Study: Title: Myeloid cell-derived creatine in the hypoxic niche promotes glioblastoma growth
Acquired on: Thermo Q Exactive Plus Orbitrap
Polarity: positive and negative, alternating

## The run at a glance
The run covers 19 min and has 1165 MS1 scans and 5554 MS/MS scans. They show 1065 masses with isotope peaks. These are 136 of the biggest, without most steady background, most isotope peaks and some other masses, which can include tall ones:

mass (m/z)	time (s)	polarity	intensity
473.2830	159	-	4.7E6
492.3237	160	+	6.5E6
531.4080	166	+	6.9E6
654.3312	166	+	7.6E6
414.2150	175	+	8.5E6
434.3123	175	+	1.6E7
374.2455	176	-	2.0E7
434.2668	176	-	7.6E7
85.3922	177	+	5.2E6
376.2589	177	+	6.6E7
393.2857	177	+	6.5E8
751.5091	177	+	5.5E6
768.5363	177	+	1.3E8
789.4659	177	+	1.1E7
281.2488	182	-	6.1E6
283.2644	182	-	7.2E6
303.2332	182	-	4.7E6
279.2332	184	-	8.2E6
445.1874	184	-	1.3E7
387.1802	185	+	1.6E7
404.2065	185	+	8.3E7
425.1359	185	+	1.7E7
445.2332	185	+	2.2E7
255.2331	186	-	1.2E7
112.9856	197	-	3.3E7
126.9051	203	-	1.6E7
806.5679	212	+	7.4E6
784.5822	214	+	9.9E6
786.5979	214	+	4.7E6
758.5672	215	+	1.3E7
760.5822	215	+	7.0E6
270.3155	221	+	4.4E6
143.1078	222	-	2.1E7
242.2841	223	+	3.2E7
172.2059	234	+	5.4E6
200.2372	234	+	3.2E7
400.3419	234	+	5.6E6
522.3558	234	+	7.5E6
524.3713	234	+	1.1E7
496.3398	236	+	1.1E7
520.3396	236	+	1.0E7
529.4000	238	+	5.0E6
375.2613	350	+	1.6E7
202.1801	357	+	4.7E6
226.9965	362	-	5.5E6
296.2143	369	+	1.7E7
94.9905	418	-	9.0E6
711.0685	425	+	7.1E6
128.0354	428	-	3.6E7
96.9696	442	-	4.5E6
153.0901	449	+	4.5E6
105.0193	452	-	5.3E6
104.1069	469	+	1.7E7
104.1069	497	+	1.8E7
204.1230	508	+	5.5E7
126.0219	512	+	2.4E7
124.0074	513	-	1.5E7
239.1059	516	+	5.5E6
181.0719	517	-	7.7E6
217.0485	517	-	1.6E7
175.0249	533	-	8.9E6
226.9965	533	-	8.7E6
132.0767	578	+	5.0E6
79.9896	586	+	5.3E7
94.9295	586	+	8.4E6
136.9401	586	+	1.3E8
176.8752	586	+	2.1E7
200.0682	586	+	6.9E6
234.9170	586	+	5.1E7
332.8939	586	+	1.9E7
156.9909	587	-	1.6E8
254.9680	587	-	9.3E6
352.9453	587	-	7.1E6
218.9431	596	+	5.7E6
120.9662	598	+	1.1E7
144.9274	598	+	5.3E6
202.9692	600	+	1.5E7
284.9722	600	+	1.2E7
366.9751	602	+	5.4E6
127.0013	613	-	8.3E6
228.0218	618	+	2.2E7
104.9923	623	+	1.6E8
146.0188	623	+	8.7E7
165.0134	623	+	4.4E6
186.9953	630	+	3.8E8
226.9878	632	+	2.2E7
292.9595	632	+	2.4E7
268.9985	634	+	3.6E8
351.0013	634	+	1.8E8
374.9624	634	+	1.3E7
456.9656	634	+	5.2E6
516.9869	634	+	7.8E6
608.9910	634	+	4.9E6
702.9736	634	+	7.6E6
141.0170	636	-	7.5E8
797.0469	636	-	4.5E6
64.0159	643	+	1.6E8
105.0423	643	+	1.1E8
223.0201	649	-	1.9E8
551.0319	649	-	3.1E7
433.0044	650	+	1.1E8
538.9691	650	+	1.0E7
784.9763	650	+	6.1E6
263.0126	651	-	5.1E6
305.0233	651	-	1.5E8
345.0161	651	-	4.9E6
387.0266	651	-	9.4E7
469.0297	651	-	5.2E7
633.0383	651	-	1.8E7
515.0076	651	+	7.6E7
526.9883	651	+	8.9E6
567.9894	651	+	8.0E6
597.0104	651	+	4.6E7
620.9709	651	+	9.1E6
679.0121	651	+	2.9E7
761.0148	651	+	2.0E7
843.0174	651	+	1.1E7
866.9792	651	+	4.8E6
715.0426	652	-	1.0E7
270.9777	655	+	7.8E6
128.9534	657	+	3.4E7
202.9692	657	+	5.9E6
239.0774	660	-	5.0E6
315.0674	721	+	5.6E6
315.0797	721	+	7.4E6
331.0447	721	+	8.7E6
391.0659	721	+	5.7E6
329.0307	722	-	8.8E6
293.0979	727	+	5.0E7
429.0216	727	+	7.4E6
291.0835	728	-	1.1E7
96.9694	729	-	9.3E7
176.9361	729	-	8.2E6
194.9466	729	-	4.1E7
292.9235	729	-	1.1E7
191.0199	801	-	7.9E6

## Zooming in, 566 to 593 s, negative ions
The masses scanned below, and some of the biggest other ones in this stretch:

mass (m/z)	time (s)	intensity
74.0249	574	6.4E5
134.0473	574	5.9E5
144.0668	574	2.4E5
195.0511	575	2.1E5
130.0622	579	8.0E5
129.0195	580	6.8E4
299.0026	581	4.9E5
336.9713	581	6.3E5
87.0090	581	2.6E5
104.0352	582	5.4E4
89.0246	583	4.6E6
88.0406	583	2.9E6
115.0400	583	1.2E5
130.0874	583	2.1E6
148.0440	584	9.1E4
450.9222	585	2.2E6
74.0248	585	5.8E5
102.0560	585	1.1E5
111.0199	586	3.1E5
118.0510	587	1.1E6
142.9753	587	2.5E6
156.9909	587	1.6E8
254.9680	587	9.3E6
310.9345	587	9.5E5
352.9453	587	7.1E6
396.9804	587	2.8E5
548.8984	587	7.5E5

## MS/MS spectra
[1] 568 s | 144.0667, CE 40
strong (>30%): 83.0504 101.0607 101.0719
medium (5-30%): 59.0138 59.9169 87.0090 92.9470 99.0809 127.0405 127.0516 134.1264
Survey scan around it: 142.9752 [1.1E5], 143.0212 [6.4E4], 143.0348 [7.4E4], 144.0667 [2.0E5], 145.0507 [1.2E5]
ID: Composition C6H10NO3-; not identified further.
Peak assignments:
- 59.0138: C2H3O2- (loss of C4H7NO)
- 83.0504: C5H7O- (loss of CH3NO2)
- 87.0090: C3H3O3- (loss of C3H7N)
- 101.0607: C5H9O2- (loss of HNCO)
- 127.0405: C6H7O3- (loss of NH3)

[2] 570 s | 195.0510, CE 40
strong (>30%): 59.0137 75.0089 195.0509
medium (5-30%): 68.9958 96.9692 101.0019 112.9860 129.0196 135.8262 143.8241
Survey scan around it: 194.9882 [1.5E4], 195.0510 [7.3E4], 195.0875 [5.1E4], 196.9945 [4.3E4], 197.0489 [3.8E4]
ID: Tentatively Gluconic acid, O=C(O)C(O)C(O)C(O)C(O)CO or a related isomer (C6H12O7, [M-H]-).
Structure candidates, most likely first:
- 0.16 Gluconic acid, O=C(O)C(O)C(O)C(O)C(O)CO as [M-H]-
- 0.15 2,3-dihydroxypropyl ethaneperoxoate, CC(=O)OOCC(O)CO as [M+HCOO]-
- 0.05 1,3-dihydroxypropan-2-yl methyl carbonate, COC(=O)OC(CO)CO as [M+HCOO]-
- 0.04 3-hydroperoxy-6-(hydroxymethyl)oxane-2,4,5-triol, OCC1OC(O)C(OO)C(O)C1O as [M-H]-
- 0.04 6-(hydroxymethyl)oxane-2,3,3,4,5-pentol, OCC1OC(O)C(O)(O)C(O)C1O as [M-H]-
- 0.56 not listed
Peak assignments:
- 59.0137: C2H3O2-
- 75.0089: C2H3O3-
- 129.0196: C5H5O4-
- 195.0509: C6H11O7- precursor

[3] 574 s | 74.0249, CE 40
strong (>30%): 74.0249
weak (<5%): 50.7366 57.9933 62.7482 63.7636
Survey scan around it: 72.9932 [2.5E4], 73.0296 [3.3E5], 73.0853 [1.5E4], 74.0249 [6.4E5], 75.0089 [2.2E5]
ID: Composition C2H4NO2-; not identified further. May be an in-source fragment.

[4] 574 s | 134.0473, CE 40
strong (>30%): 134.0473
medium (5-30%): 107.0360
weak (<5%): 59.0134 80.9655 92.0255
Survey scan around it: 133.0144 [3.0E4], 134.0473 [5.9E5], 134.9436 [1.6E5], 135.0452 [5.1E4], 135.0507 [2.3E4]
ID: Composition C5H4N5-; not identified further.
Peak assignments:
- 92.0255: C4H2N3- (loss of CH2N2)
- 107.0360: C4H3N4- (loss of HCN)
- 134.0473: C5H4N5- precursor

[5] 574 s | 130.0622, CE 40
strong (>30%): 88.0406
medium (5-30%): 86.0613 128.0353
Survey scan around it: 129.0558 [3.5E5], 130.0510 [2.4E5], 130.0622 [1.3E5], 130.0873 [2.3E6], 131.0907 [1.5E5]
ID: Likely formula C4H9N3O2 ([M-H]-, ion C4H8N3O2-).
Structure candidates for C4H9N3O2 [M-H]-, most likely first:
- 0.34 Creatine, CN(CC(=O)O)C(=N)N
- 0.66 not listed
Peak assignments:
- 88.0406: C3H6NO2- (loss of CH2N2)

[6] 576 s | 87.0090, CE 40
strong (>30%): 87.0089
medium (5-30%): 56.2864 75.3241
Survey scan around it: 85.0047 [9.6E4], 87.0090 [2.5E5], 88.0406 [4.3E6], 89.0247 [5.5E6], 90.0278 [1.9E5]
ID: Composition C3H3O3-; not identified further. This scan alone may not settle the call.

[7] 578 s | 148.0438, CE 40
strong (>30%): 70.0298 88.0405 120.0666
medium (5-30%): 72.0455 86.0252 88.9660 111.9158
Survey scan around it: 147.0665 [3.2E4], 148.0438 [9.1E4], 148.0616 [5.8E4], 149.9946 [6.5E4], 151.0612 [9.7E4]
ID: Composition C5H10NO2S-; not identified further.
Peak assignments:
- 70.0298: C3H4NO- (loss of C2H6OS)
- 72.0455: C3H6NO- (loss of C2H4OS)
- 86.0252: C3H4NO2- (loss of C2H6S)
- 88.0405: C3H6NO2- (loss of C2H4S)

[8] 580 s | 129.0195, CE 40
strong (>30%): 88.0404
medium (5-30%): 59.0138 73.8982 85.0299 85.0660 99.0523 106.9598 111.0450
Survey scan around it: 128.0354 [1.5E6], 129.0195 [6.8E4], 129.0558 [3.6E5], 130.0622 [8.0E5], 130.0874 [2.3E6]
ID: Composition C5H5O4-; not identified further. This scan alone may not settle the call. The spectrum may be mixed.

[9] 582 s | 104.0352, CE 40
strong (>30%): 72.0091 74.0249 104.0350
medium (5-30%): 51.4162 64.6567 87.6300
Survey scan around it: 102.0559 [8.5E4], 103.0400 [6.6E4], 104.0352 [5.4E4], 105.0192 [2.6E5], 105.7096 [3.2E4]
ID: Tentatively SERINE, NC(CO)C(=O)O or a related isomer (C3H7NO3, [M-H]-). Class: Carboxylic acids and derivatives.
Structure candidates for C3H7NO3 [M-H]-, most likely first:
- 0.44 SERINE, NC(CO)C(=O)O
- 0.56 not listed
Peak assignments:
- 72.0091: C2H2NO2- (loss of CH4O)
- 74.0249: C2H4NO2- (loss of CH2O)
- 104.0350: C3H6NO3- precursor

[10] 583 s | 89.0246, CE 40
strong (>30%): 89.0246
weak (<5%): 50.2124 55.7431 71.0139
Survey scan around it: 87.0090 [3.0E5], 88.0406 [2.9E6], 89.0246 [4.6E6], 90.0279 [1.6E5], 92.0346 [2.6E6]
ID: Composition C3H5O3-; not identified further. This scan alone may not settle the call.

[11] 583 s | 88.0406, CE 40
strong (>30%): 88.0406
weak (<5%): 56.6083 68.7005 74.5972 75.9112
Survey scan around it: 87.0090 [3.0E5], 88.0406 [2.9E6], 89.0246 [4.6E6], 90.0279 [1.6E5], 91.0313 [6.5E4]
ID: Best ion formula, uncertain: C3H6NO2-. May be an in-source fragment.

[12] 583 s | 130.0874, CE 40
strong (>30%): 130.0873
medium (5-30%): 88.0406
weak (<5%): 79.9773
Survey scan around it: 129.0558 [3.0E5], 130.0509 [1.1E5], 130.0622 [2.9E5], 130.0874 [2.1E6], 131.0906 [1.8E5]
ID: Composition C6H12NO2-; not identified further. This scan alone may not settle the call.
Peak assignments:
- 88.0406: C3H6NO2- (loss of C3H6)
- 130.0873: C6H12NO2- precursor

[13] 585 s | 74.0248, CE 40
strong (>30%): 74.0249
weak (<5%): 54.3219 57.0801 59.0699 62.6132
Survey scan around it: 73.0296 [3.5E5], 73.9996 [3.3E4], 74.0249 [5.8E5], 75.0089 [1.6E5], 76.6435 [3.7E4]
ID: Composition C2H4NO2-; not identified further. May be an in-source fragment.

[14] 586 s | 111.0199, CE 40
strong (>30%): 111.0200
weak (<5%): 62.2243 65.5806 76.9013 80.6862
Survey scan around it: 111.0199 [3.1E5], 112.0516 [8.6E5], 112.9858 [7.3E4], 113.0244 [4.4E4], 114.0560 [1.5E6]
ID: Best ion formula, uncertain: C4H3N2O2-. This scan alone may not settle the call.

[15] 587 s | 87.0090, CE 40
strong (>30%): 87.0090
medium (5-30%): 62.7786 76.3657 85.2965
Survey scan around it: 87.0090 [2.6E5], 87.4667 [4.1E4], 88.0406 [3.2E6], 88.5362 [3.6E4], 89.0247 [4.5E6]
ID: Composition C3H3O3-; not identified further. This scan alone may not settle the call.

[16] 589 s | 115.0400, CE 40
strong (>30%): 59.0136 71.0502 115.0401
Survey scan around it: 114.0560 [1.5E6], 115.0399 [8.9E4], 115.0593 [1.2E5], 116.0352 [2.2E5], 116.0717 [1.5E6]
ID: Likely formula C5H8O3 ([M-H]-, ion C5H7O3-).
Structure candidates for C5H8O3 [M-H]-, most likely first:
- 0.10 3-hydroxypent-2-enoic acid, CCC(O)=CC(=O)O
- 0.08 5-oxopentanoate, O=CCCCC(=O)O
- 0.82 not listed
Peak assignments:
- 59.0136: C2H3O2- (loss of C3H4O)
- 71.0502: C4H7O- (loss of CO2)
- 115.0401: C5H7O3- precursor

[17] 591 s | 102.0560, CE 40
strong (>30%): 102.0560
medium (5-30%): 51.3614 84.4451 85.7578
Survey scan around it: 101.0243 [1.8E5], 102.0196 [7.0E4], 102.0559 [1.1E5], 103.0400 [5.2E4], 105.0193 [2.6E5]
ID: Composition C4H8NO2-; not identified further. This scan alone may not settle the call.

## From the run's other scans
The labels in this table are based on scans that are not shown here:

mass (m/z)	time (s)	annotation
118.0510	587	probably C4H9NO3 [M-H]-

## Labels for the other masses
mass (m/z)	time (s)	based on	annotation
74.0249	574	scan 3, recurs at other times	probably C2H4NO2- (perhaps background, or a peak's tail)
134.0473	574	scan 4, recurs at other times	C5H4N5- (perhaps background, or a peak's tail)
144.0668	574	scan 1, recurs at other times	C6H10NO3- (perhaps background, or a peak's tail)
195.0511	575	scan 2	tentatively Gluconic acid or an isomer, C6H12O7 [M-H]-
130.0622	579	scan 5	probably C4H9N3O2 [M-H]-
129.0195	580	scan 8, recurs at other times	probably C5H5O4- (the spectrum may be mixed) (perhaps background, or a peak's tail)
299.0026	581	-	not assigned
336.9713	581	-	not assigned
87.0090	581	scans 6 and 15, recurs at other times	probably C3H3O3- (perhaps background, or a peak's tail)
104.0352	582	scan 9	tentatively SERINE or an isomer, C3H7NO3 [M-H]-
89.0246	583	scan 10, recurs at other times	probably C3H5O3- (perhaps background, or a peak's tail)
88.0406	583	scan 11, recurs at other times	tentatively C3H6NO2- (perhaps background, or a peak's tail)
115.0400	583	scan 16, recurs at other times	probably C5H8O3 [M-H]- (perhaps background, or a peak's tail)
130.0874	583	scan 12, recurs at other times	probably C6H12NO2- (perhaps background, or a peak's tail)
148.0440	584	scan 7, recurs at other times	C5H10NO2S- (perhaps background, or a peak's tail)
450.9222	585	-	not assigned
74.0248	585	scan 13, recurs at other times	probably C2H4NO2- (perhaps background, or a peak's tail)
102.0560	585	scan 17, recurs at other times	probably C4H8NO2- (perhaps background, or a peak's tail)
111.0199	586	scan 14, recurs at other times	tentatively C4H3N2O2- (perhaps background, or a peak's tail)
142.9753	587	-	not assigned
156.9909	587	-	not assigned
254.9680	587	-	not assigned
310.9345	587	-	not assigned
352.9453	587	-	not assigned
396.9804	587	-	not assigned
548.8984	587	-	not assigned